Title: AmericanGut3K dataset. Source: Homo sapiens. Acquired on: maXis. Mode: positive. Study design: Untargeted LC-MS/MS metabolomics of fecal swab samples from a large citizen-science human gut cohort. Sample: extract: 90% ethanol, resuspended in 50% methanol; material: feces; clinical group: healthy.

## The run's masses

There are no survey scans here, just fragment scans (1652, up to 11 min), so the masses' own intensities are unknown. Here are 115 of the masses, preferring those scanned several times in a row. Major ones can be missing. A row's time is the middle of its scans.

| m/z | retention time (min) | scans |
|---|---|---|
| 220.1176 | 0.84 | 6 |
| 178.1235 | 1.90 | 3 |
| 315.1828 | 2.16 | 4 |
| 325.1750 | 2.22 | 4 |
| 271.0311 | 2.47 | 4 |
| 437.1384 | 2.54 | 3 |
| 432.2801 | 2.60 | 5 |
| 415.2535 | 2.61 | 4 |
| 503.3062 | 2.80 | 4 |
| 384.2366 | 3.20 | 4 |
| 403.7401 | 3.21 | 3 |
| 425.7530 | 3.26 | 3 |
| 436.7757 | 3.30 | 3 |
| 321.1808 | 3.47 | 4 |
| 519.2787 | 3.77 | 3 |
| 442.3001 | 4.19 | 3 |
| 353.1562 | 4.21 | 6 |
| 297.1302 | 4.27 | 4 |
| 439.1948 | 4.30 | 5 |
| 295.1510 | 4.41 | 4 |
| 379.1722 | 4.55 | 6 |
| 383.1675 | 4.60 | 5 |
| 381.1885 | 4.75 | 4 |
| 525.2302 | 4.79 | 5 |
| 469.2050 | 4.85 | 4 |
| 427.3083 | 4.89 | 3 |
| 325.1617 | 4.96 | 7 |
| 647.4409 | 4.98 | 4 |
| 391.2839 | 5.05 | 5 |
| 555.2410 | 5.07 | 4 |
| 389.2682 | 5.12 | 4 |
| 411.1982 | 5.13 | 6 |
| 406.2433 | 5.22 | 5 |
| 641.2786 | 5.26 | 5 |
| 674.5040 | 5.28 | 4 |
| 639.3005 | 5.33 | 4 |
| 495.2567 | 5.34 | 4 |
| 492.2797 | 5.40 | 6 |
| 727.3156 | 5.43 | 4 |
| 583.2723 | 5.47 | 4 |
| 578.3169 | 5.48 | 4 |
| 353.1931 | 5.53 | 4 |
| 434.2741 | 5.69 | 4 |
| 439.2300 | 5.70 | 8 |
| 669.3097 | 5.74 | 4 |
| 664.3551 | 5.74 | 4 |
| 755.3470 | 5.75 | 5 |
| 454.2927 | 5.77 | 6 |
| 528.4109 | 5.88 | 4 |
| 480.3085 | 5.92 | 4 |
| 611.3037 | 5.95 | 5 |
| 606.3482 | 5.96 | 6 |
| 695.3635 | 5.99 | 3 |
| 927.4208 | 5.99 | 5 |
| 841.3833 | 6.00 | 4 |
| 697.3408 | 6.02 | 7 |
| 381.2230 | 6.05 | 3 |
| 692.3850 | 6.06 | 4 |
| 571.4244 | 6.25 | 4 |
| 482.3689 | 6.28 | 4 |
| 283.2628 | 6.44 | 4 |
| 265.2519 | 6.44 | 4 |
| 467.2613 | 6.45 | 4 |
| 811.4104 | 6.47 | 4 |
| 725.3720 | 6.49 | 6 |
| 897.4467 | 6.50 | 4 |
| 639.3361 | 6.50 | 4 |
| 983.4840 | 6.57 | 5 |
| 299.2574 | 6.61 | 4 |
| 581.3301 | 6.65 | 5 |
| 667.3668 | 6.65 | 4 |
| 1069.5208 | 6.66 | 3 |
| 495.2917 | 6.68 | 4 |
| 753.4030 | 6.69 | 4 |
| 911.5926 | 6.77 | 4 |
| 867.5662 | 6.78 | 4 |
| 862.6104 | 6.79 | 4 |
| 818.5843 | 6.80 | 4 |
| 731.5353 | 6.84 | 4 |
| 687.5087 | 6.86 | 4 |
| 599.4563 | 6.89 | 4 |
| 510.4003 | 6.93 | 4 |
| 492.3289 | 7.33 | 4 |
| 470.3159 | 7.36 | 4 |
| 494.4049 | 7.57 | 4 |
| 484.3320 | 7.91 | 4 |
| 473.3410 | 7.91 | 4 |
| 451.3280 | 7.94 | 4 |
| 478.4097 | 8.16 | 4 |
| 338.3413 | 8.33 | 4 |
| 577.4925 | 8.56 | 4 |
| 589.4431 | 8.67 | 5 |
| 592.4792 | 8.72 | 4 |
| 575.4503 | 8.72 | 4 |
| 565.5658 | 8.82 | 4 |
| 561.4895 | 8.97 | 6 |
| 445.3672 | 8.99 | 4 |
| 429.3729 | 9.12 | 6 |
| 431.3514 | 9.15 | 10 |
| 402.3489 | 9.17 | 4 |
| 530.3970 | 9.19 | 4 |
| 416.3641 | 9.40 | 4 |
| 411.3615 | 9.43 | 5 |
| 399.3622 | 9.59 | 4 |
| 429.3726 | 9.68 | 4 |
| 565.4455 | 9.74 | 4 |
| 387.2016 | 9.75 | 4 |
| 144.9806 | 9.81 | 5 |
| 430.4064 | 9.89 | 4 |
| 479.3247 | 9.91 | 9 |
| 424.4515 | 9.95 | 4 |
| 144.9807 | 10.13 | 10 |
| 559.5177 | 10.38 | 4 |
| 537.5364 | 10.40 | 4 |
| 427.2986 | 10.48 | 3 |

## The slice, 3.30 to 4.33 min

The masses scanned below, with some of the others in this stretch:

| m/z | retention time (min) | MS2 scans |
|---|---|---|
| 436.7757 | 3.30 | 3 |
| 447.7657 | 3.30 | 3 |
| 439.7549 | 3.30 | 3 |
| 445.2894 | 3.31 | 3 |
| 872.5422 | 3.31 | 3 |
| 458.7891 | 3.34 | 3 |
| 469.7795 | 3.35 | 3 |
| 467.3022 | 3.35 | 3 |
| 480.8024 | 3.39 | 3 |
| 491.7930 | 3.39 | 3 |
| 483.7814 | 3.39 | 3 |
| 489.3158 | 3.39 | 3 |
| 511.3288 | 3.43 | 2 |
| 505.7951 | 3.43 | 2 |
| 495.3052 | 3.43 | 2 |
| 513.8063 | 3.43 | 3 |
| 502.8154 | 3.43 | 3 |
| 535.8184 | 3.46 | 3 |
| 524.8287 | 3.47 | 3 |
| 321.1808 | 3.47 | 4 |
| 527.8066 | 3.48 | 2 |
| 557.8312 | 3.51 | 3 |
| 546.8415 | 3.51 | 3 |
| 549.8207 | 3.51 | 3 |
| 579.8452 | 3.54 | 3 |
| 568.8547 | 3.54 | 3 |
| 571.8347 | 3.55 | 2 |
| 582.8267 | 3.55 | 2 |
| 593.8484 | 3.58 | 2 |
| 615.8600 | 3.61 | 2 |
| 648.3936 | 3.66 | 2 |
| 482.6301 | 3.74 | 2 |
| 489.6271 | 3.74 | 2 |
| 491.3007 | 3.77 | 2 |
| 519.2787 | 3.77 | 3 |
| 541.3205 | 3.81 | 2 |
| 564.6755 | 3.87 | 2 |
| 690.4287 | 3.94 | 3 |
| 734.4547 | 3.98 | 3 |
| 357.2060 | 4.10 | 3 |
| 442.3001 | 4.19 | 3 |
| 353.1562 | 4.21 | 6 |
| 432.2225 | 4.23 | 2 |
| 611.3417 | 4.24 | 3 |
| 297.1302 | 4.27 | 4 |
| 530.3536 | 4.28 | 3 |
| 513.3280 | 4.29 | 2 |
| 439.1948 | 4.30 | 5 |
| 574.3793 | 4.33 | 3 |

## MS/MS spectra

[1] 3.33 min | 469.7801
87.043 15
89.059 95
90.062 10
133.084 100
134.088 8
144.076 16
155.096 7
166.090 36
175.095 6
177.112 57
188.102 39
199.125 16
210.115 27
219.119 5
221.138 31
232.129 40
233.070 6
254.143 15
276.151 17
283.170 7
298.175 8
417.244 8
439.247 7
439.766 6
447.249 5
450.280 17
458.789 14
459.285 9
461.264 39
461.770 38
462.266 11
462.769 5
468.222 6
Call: Fragments with one fitting formula: 89.059 C4H9O2+, 87.043 C4H7O2+. Often a marker: 89.059 (polyethylene glycol unit); isomers are possible. No confident formula. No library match.

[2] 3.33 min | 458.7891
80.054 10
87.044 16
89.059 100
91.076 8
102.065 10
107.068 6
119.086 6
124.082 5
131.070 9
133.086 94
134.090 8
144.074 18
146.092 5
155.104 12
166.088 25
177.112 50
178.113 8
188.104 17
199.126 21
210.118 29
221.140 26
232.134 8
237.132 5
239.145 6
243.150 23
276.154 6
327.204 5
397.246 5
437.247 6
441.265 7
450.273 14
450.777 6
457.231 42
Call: Fragments with one fitting formula: 146.092 C5H12N3O2+, 119.086 C9H11+, 89.059 C4H9O2+, 87.044 C4H7O2+. Often a marker: 89.059 (polyethylene glycol unit); isomers are possible. No confident formula. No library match.

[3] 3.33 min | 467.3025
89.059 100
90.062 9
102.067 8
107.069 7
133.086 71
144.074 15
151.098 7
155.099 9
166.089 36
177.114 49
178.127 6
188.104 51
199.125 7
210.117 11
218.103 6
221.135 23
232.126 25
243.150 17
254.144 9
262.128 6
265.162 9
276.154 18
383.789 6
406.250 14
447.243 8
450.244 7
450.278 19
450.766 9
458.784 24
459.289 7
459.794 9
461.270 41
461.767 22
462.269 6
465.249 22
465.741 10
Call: Tentative composition C26H43O7+. A better scan would help confirm this.

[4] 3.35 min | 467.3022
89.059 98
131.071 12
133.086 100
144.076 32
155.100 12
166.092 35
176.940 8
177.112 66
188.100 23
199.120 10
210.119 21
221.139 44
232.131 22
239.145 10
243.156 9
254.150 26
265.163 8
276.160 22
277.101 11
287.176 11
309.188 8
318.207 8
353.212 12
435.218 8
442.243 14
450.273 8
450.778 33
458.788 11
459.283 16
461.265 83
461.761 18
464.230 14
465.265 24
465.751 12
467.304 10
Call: Tentative composition C26H43O7+. A better scan would help confirm this. Much of the strong signal is not assigned to this ion.

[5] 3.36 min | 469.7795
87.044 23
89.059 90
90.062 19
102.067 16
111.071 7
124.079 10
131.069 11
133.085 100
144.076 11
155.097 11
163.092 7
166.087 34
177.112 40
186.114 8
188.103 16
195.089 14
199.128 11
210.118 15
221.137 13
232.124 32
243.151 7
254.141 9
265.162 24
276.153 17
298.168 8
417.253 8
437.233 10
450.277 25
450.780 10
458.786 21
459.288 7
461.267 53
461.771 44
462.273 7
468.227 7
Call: Fragments with one fitting formula: 144.076 C5H10N3O2+, 89.059 C4H9O2+, 87.044 C4H7O2+. Often a marker: 89.059 (polyethylene glycol unit); isomers are possible. No confident formula. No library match.

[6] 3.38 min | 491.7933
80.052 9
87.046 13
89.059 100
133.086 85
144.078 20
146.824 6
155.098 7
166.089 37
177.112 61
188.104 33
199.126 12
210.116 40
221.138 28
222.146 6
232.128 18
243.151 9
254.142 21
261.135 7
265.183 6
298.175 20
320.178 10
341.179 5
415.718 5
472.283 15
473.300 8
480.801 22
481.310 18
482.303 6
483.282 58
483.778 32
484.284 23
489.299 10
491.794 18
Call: Fragments with one fitting formula: 133.086 C6H13O3+, 89.059 C4H9O2+. Often a marker: 133.086 (polyethylene glycol unit), 89.059 (polyethylene glycol unit); isomers are possible. No confident formula. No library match.

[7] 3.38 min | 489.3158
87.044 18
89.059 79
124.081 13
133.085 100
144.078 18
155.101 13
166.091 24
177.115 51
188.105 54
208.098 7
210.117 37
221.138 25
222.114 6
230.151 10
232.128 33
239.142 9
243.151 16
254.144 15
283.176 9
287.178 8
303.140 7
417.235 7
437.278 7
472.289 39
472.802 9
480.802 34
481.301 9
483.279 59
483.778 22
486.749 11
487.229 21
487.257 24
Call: Precursor loses NH3 to 472.289. Fragments with one fitting formula: 89.059 C4H9O2+, 87.044 C4H7O2+. Often a marker: 89.059 (polyethylene glycol unit); isomers are possible. No confident formula. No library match.

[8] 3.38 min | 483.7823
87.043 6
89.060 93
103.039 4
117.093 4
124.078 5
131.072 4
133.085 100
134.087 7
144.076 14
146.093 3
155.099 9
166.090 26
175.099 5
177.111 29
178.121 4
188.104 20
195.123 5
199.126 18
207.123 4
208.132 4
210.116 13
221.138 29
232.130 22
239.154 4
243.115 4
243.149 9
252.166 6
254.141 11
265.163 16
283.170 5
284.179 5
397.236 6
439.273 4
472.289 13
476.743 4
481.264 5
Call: Fragments with one fitting formula: 89.060 C4H9O2+, 87.043 C4H7O2+. Often a marker: 89.060 (polyethylene glycol unit); isomers are possible. No confident formula. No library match.

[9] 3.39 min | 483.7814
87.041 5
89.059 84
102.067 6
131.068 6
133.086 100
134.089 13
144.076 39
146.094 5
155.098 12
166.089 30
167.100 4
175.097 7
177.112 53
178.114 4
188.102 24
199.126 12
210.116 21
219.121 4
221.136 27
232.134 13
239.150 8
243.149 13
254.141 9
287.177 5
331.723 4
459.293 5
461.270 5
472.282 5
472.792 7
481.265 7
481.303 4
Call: Fragments with one fitting formula: 144.076 C5H10N3O2+, 89.059 C4H9O2+. Often a marker: 89.059 (polyethylene glycol unit); isomers are possible. No confident formula. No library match.

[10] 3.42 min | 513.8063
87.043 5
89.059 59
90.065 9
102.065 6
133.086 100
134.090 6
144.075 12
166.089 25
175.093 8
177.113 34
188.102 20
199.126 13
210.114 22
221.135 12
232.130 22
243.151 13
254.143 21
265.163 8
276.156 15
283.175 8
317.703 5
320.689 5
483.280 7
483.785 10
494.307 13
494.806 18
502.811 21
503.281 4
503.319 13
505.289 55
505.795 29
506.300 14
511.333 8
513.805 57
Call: Fragments with one fitting formula: 144.075 C5H10N3O2+, 102.065 C3H8N3O+, 89.059 C4H9O2+. Often a marker: 89.059 (polyethylene glycol unit); isomers are possible. No confident formula. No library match.

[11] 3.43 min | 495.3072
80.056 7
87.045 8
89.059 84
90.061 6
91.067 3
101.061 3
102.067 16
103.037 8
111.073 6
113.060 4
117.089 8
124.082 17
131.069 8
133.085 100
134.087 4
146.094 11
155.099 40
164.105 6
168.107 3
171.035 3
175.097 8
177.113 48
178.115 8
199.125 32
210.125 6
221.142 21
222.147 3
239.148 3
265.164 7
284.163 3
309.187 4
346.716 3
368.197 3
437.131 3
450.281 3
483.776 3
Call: Tentative composition C29H44NaO5+. Another ion of the same compound would help confirm this.
Peaks:
87.045: C4H7O2+
113.060: C6H9O2+
175.097: C8H15O4+

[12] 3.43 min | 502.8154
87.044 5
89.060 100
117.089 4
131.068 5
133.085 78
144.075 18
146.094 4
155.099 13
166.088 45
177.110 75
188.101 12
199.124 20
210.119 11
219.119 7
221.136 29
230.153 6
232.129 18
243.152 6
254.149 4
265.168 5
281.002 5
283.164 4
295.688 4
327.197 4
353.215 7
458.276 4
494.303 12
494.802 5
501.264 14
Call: Fragments with one fitting formula: 89.060 C4H9O2+, 87.044 C4H7O2+. Often a marker: 89.060 (polyethylene glycol unit); isomers are possible. No confident formula. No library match.

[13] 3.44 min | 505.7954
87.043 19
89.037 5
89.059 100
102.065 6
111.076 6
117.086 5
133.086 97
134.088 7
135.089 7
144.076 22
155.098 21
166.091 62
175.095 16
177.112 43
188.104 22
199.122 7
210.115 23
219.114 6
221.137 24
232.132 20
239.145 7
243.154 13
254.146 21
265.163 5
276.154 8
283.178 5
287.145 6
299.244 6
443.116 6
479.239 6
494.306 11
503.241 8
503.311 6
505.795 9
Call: Fragments with one fitting formula: 144.076 C5H10N3O2+, 102.065 C3H8N3O+, 89.059 C4H9O2+, 87.043 C4H7O2+. Often a marker: 89.059 (polyethylene glycol unit); isomers are possible. No confident formula. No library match.

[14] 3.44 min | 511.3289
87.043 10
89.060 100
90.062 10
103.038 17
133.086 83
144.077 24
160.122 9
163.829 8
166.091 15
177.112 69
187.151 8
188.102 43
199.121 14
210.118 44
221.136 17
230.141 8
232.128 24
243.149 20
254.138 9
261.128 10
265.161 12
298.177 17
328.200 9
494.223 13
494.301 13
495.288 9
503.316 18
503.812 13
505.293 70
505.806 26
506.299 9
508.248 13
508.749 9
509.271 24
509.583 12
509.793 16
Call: Tentative composition C28H47O8+. A better scan would help confirm this. Much of the strong signal is not assigned to this ion.

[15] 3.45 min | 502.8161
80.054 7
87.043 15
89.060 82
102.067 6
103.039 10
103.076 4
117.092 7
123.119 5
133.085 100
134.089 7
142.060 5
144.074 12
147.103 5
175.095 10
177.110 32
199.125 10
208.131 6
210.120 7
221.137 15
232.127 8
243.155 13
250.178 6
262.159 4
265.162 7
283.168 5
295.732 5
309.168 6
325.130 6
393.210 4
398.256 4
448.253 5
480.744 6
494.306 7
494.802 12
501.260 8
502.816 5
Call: Fragments with one fitting formula: 103.039 C4H7O3+, 89.060 C4H9O2+, 87.043 C4H7O2+. Often a marker: 89.060 (polyethylene glycol unit); isomers are possible. No confident formula. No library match.

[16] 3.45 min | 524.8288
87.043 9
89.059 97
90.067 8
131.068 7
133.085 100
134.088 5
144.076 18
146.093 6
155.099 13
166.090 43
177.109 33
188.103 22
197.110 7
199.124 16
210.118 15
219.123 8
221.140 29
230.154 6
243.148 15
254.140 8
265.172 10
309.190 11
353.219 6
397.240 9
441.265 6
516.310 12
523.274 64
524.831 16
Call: Fragments with one fitting formula: 144.076 C5H10N3O2+, 89.059 C4H9O2+, 87.043 C4H7O2+. Often a marker: 89.059 (polyethylene glycol unit); isomers are possible. No confident formula. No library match.

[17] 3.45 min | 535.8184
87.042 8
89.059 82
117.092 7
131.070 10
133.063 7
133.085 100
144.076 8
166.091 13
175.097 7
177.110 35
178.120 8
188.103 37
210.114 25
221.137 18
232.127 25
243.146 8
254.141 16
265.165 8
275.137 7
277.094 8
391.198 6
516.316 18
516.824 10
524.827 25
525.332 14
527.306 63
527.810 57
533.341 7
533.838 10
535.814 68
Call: Fragments with one fitting formula: 144.076 C5H10N3O2+, 89.059 C4H9O2+. Often a marker: 89.059 (polyethylene glycol unit); isomers are possible. No confident formula. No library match.

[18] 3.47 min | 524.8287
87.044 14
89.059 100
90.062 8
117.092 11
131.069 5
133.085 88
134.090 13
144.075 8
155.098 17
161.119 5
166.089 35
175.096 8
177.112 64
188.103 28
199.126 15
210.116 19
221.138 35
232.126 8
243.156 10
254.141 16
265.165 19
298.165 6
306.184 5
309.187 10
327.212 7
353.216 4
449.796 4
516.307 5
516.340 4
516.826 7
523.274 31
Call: Fragments with one fitting formula: 117.092 C6H13O2+, 89.059 C4H9O2+, 87.044 C4H7O2+. Often a marker: 89.059 (polyethylene glycol unit); isomers are possible. No confident formula. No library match.

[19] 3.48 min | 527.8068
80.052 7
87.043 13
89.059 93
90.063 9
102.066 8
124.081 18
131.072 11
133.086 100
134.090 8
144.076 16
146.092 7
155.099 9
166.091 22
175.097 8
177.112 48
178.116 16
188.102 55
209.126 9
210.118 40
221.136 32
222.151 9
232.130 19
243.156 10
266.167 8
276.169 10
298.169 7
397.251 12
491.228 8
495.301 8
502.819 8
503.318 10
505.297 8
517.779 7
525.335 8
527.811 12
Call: Fragments with one fitting formula: 146.092 C5H12N3O2+, 89.059 C4H9O2+, 87.043 C4H7O2+. Often a marker: 89.059 (polyethylene glycol unit); isomers are possible. No confident formula. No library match.

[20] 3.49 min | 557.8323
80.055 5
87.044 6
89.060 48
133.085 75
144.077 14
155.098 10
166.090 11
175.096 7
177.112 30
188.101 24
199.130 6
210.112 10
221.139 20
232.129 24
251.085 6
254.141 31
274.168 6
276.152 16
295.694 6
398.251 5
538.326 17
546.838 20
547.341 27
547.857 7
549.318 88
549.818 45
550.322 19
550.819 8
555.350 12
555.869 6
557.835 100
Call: Fragments with one fitting formula: 89.060 C4H9O2+, 87.044 C4H7O2+. Often a marker: 89.060 (polyethylene glycol unit); isomers are possible. No confident formula. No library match.

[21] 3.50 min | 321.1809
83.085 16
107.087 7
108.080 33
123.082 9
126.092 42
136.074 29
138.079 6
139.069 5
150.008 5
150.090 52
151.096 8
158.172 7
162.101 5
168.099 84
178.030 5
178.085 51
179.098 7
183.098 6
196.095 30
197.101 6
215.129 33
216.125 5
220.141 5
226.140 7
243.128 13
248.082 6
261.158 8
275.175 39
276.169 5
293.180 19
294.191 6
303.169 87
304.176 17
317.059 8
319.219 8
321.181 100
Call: C17H25N2O4+; most likely C17H24N2O4 as [M+H]+. No structure assigned.
Peaks:
83.085: C6H11+
108.080: C7H10N+
126.092: C7H12NO+ (C10H13NO3 lost)
136.074: C8H10NO+ (C9H15NO3 lost)
150.090: C9H12NO+ (C8H13NO3 lost)
196.095: C10H14NO3+ (C7H11NO lost)
215.129: C14H17NO+•
261.158: C15H21N2O2+ (C2H4O2 lost)
275.175: C16H23N2O2+ (CH2O2 lost)
303.169: C17H23N2O3+ (H2O lost)
304.176: C17H24N2O3+•
321.181: precursor

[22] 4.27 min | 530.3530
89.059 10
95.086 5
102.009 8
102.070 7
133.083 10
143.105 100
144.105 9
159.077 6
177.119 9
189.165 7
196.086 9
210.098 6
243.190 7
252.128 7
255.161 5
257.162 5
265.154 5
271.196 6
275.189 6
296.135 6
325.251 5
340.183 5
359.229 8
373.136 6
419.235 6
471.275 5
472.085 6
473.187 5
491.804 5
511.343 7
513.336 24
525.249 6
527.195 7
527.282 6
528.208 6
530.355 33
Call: [M+NH4]+ of C24H48O11; best candidate, uncertain: CCCCCC(=O)OCCOCCOCCOCCOCCOCCOCCOCCOCCO. A better scan would help confirm this.
Chance of each structure for C24H48O11 [M+NH4]+:
0.67 CCCCCC(=O)OCCOCCOCCOCCOCCOCCOCCOCCOCCO
0.33 not listed
Peaks:
89.059: C4H9O2+
95.086: C7H11+
143.105: C8H15O2+
210.098: C7H16NO6+
530.355: precursor

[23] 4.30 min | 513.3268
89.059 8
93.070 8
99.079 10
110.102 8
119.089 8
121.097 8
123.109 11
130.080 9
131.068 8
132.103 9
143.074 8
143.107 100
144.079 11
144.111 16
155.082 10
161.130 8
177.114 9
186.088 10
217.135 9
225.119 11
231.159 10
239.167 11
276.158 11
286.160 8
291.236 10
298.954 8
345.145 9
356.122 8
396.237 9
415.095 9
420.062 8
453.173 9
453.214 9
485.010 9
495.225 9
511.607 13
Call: Comes out with scan 22, and the two masses fit one molecule, C24H48O11, as [M+NH4]+ there and [M+H]+ here. That would make the ion C24H49O11+.
Chance of each structure for C24H48O11 [M+H]+:
0.10 CCC(C)(C)C(=O)OCCOCCOCCOCCOCCOCCOCCOCCOCCO
0.05 CCCCCC(=O)OCCOCCOCCOCCOCCOCCOCCOCCOCCO
0.04 CCCCOCC1(OCCOCCOCCO)COCCOCCOCCOCCOCCOC1
0.81 not listed
Peaks:
89.059: C4H9O2+
93.070: C7H9+
143.107: C8H15O2+
231.159: C12H23O4+

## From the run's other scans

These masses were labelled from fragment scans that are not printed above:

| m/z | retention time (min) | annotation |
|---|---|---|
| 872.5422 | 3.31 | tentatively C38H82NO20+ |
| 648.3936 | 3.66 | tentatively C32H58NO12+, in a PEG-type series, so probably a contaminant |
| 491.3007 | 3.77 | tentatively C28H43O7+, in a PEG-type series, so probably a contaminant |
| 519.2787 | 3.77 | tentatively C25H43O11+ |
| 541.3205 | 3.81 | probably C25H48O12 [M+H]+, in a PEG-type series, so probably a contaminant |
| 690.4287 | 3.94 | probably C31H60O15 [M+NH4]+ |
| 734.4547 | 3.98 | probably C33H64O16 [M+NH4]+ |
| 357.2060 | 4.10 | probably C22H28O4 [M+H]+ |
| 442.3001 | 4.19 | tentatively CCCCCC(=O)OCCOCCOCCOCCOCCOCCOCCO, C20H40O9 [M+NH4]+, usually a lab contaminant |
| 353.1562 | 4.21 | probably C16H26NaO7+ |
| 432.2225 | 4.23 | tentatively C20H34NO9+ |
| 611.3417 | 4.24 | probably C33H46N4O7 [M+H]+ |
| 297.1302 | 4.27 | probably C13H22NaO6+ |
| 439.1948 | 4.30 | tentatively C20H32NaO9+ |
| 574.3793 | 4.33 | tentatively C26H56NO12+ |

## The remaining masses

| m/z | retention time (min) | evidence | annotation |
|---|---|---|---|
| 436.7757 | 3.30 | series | likely a PEG-type polymer or detergent, in a series 44.026 Da apart in neutral mass |
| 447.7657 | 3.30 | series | likely a PEG-type polymer or detergent, in a series 44.026 Da apart in neutral mass |
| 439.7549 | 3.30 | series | likely a PEG-type polymer or detergent, in a series 44.026 Da apart in neutral mass |
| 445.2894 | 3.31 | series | likely a PEG-type polymer or detergent, in a series 44.026 Da apart in neutral mass |
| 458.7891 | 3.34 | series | likely a PEG-type polymer or detergent, in a series 44.026 Da apart in neutral mass |
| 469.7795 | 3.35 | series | likely a PEG-type polymer or detergent, in a series 44.026 Da apart in neutral mass |
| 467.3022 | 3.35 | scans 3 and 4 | tentatively C26H43O7+, in a PEG-type series, so probably a contaminant |
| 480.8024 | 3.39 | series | likely a PEG-type polymer or detergent, in a series 44.026 Da apart in neutral mass |
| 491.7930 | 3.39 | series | likely a PEG-type polymer or detergent, in a series 44.026 Da apart in neutral mass |
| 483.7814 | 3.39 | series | likely a PEG-type polymer or detergent, in a series 44.026 Da apart in neutral mass |
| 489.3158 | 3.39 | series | likely a PEG-type polymer or detergent, in a series 44.026 Da apart in neutral mass |
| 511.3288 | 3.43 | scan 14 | tentatively C28H47O8+ (the spectrum may be mixed), in a PEG-type series, so probably a contaminant |
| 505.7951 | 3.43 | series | likely a PEG-type polymer or detergent, in a series 44.026 Da apart in neutral mass |
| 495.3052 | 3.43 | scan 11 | tentatively C29H44NaO5+ |
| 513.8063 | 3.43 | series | likely a PEG-type polymer or detergent, in a series 44.026 Da apart in neutral mass |
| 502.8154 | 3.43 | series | likely a PEG-type polymer or detergent, in a series 44.026 Da apart in neutral mass |
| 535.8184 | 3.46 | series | likely a PEG-type polymer or detergent, in a series 44.026 Da apart in neutral mass |
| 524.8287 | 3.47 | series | likely a PEG-type polymer or detergent, in a series 44.026 Da apart in neutral mass |
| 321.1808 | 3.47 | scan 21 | probably C17H24N2O4 [M+H]+ |
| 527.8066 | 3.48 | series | likely a PEG-type polymer or detergent, in a series 44.026 Da apart in neutral mass |
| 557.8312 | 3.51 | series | likely a PEG-type polymer or detergent, in a series 44.026 Da apart in neutral mass |
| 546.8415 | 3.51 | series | likely a PEG-type polymer or detergent, in a series 44.026 Da apart in neutral mass |
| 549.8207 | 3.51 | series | likely a PEG-type polymer or detergent, in a series 44.026 Da apart in neutral mass |
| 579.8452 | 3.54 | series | likely a PEG-type polymer or detergent, in a series 44.026 Da apart in neutral mass |
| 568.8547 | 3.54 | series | likely a PEG-type polymer or detergent, in a series 44.026 Da apart in neutral mass |
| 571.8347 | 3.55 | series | likely a PEG-type polymer or detergent, in a series 44.026 Da apart in neutral mass |
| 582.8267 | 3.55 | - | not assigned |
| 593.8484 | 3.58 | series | likely a PEG-type polymer or detergent, in a series 44.026 Da apart in neutral mass |
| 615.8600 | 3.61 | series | likely a PEG-type polymer or detergent, in a series 44.026 Da apart in neutral mass |
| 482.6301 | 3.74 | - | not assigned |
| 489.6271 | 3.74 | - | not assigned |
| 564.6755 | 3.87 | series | likely a PEG-type polymer or detergent, in a series 44.026 Da apart in neutral mass |
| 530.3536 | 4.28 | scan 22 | tentatively CCCCCC(=O)OCCOCCOCCOCCOCCOCCOCCOCCOCCO, C24H48O11 [M+NH4]+, usually a lab contaminant |
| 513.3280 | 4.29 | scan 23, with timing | probably [M+H]+ of the molecule that gives 530.3536 (tentatively CCCCCC(=O)OCCOCCOCCOCCOCCOCCOCCOCCOCCO), usually a lab contaminant |

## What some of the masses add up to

- At 4.28 min, 2 masses probably come from one molecule, tentatively CCCCCC(=O)OCCOCCOCCOCCOCCOCCOCCOCCOCCO (C24H48O11), usually a lab contaminant: 530.3536 [M+NH4]+ and 513.3280 [M+H]+.